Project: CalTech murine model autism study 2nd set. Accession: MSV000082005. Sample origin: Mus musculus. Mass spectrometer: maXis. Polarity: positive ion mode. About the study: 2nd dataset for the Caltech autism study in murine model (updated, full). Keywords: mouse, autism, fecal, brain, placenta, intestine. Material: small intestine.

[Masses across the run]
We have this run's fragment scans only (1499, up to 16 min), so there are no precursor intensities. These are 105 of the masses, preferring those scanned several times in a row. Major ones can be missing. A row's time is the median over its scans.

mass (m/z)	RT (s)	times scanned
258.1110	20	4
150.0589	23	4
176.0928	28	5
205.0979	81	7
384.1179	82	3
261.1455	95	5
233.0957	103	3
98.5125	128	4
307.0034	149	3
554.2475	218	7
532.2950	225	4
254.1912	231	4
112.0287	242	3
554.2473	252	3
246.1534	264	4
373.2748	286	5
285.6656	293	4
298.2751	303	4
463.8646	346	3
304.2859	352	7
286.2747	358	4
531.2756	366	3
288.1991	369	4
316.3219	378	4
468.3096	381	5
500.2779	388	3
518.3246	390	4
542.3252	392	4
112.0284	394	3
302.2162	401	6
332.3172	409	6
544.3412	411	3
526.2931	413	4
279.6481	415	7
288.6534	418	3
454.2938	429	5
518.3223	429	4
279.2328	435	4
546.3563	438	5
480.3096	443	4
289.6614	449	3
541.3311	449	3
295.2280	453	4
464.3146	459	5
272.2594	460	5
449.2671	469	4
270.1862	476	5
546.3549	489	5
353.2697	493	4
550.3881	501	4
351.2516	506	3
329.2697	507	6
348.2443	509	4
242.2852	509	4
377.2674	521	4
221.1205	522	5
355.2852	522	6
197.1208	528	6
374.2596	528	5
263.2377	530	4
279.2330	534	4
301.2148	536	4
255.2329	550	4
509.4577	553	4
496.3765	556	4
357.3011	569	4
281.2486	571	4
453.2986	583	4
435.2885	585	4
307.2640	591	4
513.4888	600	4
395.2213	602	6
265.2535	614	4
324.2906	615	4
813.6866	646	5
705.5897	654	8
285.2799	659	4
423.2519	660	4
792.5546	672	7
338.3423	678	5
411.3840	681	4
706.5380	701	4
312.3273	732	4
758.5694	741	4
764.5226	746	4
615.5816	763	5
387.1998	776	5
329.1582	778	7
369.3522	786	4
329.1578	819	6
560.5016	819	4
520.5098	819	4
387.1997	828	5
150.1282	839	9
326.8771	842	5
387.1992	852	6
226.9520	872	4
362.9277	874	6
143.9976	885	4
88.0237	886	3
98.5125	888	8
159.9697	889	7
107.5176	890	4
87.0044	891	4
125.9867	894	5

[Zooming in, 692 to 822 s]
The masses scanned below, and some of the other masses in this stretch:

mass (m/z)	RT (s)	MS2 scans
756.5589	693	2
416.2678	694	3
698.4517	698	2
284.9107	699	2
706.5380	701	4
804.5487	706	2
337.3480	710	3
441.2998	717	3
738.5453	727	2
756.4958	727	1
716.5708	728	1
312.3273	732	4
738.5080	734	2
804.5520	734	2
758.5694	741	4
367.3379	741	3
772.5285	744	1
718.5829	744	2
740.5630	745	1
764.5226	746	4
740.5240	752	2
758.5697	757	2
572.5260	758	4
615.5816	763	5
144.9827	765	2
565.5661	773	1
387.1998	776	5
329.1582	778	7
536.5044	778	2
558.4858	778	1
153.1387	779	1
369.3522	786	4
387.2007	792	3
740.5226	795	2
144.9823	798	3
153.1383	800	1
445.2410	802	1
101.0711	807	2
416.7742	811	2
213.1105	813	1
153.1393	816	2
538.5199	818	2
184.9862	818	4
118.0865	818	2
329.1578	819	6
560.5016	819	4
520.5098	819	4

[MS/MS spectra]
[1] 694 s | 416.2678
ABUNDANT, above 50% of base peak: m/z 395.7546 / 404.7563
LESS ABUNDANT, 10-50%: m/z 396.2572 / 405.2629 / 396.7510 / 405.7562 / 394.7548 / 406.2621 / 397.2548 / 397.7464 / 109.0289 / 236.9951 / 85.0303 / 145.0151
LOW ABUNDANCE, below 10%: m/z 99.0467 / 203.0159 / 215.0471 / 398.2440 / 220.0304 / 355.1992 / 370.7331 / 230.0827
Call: Fragments with one fitting formula: 109.0289 C6H5O2+. No confident formula. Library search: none.

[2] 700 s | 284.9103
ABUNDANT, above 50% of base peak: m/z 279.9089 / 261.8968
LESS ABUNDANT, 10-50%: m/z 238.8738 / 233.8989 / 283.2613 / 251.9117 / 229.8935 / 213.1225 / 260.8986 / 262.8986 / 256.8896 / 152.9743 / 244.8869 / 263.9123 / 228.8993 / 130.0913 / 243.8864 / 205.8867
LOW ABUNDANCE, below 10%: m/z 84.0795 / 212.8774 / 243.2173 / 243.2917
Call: Reads as inorganic or metal-containing ion. Estimated probability 0.65.

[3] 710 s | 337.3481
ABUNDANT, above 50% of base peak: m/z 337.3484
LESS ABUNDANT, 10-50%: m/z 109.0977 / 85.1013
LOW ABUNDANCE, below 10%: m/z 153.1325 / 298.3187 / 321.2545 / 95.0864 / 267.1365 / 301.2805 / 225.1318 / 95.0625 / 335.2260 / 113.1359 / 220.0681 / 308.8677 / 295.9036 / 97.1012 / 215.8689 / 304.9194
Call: Fragments with one fitting formula: 97.1012 C7H13+, 95.0864 C7H11+, 85.1013 C6H13+. No confident formula. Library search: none.

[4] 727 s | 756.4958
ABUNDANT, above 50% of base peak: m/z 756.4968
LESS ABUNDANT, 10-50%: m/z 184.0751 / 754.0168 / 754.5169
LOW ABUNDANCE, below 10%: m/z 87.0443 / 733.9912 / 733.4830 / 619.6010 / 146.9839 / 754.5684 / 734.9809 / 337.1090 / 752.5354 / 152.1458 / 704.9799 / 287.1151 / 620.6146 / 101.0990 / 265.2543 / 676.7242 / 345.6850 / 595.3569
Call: Ion formula probably C39H76KNO8P+. Another ion of the same compound would help confirm this.

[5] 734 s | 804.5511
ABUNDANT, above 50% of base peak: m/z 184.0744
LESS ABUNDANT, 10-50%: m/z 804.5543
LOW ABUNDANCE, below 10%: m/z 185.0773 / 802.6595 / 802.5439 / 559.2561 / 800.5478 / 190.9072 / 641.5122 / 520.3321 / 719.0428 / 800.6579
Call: Ion formula C44H80NNaO8P+; adduct and structure open. A better scan would help confirm this. Estimated probability 0.95.

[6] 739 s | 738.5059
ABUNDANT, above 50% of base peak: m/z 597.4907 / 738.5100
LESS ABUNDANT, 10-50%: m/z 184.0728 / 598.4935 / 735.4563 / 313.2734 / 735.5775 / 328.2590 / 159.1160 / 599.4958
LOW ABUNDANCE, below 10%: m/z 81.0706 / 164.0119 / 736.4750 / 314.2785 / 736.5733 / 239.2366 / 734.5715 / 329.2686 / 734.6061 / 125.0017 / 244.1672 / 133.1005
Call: Ion formula probably C41H73NO8P+. Estimated probability 0.76.
Peaks: 81.0706 C6H9+ | 164.0119 C4H7NO4P+ | 184.0728 C5H15NO4P+ | 239.2366 C16H31O+ | 313.2734 C19H37O3+ | 329.2686 C19H37O4+ | 597.4907 C39H65O4+ (loss of C2H8NO4P) | 738.5100 precursor

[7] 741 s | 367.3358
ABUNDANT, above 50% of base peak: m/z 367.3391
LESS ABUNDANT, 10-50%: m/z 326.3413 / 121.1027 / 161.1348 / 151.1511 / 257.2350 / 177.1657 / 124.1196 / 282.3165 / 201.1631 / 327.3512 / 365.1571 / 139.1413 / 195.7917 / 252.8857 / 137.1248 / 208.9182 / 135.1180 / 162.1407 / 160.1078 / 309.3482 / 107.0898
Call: Fragments with one fitting formula: 160.1078 C6H14N3O2+. No confident formula. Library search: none.

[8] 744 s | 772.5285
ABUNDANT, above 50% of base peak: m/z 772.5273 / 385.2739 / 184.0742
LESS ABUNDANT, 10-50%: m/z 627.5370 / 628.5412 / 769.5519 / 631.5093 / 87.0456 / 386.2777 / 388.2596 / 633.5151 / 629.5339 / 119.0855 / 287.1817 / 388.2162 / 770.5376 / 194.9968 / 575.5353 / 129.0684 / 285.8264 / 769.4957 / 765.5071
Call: Ion formula probably C45H75NO7P+. Estimated probability 0.56.
Peaks: 119.0855 C9H11+ | 184.0742 C5H15NO4P+ | 388.2162 C23H33O3P+• | 627.5370 C41H71O4+ (loss of C4H4NO3P) | 628.5412 C41H72O4+• | 631.5093 C43H67O3+ (loss of C2H8NO4P) | 772.5273 precursor

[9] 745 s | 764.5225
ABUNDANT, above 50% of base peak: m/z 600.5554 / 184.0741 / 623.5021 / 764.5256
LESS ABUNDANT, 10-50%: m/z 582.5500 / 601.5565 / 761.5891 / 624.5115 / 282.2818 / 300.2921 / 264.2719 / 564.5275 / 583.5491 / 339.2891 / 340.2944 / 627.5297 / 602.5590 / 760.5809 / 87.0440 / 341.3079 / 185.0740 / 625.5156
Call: Ion formula probably C43H75NO8P+.

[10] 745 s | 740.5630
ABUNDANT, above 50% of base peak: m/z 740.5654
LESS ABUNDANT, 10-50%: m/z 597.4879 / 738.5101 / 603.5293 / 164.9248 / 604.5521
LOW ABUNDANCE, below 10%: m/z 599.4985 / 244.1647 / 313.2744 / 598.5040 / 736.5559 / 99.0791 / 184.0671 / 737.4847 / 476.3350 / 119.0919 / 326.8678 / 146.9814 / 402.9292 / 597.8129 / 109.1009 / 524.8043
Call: Ion formula probably C40H79NNaO9+. Another ion of the same compound would help confirm this.

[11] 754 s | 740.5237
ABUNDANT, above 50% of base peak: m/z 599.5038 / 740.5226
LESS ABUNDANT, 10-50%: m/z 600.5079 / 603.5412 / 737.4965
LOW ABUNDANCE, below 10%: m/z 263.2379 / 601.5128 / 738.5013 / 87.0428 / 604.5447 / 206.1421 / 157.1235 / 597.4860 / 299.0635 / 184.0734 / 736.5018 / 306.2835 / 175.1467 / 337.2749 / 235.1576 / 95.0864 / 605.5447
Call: Ion formula C41H75NO8P+; adduct and structure open. A better scan would help confirm this. Estimated probability 0.98.
Peaks: 157.1235 C9H17O2+ | 184.0734 C5H15NO4P+ | 263.2379 C18H31O+ | 597.4860 C32H70O7P+ (loss of C9H5NO) | 599.5038 C39H67O4+ (loss of C2H8NO4P) | 740.5226 precursor

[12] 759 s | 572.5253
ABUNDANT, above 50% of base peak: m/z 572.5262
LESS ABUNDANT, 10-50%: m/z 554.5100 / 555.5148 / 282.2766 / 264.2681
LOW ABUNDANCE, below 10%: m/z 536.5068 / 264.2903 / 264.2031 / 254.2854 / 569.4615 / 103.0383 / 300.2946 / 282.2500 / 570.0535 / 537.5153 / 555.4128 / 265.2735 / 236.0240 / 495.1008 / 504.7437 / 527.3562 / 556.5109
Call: Ion formula probably C34H70NO5+.

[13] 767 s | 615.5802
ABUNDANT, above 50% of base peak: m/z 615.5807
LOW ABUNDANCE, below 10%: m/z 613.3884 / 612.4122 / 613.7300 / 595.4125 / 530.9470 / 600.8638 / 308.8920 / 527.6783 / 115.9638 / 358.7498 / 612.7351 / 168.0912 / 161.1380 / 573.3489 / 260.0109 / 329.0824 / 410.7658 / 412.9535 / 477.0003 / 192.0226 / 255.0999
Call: Ion formula probably C38H76N2NaO2+. Another ion of the same compound would help confirm this.

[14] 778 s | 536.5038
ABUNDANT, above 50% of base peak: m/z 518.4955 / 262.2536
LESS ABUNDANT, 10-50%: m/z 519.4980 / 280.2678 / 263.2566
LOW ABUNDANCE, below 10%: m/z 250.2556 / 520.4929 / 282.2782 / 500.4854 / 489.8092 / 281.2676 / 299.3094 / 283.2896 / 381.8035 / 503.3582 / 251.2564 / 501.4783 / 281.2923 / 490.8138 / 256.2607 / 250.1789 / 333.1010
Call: Ion formula probably C34H66NO3+. A better scan would help confirm this. Estimated probability 0.86.
Peaks: 262.2536 C18H32N+ | 500.4854 C34H62NO+ (loss of 2 H2O) | 518.4955 C34H64NO2+ (loss of H2O)

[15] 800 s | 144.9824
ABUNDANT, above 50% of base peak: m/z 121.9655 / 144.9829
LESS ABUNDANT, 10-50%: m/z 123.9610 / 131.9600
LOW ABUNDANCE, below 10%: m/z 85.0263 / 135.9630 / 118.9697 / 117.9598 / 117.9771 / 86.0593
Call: Reads as inorganic or metal-containing ion. Estimated probability 0.80.

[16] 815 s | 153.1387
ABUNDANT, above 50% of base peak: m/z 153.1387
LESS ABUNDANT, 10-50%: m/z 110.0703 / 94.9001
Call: Ion formula probably C9H17N2+. A better scan would help confirm this.

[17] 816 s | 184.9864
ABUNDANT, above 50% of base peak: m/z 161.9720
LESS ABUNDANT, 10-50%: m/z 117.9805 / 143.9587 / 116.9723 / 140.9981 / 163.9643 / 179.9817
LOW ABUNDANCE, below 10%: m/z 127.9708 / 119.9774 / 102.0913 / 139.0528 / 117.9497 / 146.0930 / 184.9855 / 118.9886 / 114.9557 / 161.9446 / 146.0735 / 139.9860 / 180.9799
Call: Reads as inorganic or metal-containing ion. Estimated probability 0.80.

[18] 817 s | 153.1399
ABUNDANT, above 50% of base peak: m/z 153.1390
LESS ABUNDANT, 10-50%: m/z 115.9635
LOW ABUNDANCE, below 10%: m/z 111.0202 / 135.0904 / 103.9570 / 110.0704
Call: Ion formula probably C9H17N2+. A better scan would help confirm this.

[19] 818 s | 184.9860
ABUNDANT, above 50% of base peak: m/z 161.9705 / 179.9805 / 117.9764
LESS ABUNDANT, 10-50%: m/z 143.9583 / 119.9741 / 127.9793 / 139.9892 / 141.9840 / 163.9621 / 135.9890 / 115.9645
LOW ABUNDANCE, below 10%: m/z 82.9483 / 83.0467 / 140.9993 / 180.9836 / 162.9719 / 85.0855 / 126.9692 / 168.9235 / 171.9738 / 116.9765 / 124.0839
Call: Reads as inorganic or metal-containing ion. Estimated probability 0.80.

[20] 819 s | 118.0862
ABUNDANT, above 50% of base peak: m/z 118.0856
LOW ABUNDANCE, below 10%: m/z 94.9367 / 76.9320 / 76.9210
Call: Ion formula C5H12NO2+; adduct and structure open. A better scan would help confirm this.

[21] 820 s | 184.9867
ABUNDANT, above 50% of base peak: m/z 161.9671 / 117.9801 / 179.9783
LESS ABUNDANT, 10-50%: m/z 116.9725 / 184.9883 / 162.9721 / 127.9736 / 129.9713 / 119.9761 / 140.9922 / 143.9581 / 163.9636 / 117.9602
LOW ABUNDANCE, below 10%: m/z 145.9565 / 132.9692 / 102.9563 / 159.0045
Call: Reads as inorganic or metal-containing ion. Estimated probability 0.80.

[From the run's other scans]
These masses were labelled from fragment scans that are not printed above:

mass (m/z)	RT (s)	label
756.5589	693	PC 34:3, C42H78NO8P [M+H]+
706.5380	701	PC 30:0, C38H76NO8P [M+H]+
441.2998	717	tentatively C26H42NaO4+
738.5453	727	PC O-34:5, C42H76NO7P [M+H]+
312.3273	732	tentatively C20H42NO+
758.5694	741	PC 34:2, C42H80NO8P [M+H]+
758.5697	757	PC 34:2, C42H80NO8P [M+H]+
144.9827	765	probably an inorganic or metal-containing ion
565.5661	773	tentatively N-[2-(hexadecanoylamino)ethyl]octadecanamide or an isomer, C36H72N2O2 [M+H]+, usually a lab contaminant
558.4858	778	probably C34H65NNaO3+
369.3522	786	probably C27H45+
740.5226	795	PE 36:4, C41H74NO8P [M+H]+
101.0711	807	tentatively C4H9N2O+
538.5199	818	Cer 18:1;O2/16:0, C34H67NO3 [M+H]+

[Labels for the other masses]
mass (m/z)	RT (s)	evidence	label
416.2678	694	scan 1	unknown
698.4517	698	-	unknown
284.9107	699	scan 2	probably an inorganic or metal-containing ion
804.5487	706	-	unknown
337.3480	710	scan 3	unknown
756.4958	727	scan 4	tentatively C39H76KNO8P+
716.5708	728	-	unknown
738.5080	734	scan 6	tentatively C41H73NO8P+
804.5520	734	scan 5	probably C44H80NNaO8P+
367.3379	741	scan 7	unknown
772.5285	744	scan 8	tentatively C45H75NO7P+
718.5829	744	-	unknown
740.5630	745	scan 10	tentatively C40H79NNaO9+
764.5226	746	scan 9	tentatively C43H75NO8P+
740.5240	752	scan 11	probably C41H75NO8P+
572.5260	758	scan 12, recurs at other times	tentatively C34H70NO5+ (perhaps background, or a peak's tail)
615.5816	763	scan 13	tentatively C38H76N2NaO2+
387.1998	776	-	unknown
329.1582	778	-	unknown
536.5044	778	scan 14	tentatively C34H66NO3+
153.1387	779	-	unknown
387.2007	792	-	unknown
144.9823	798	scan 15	probably an inorganic or metal-containing ion
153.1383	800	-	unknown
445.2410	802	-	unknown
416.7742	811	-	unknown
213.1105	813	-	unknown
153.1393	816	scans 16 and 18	tentatively C9H17N2+
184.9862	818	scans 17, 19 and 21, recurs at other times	probably an inorganic or metal-containing ion (perhaps background, or a peak's tail)
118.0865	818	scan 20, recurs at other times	probably C5H12NO2+ (perhaps background, or a peak's tail)
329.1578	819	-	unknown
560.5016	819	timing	probably [M+Na]+ of the molecule that gives 538.5199 (Cer 18:1;O2/16:0)
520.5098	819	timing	probably [M+H-H2O]+ of the molecule that gives 538.5199 (Cer 18:1;O2/16:0)

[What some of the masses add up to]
- At 818 s, 3 masses probably come from one molecule, Cer 18:1;O2/16:0 (C34H67NO3): 538.5199 [M+H]+, 560.5016 [M+Na]+ and 520.5098 [M+H-H2O]+.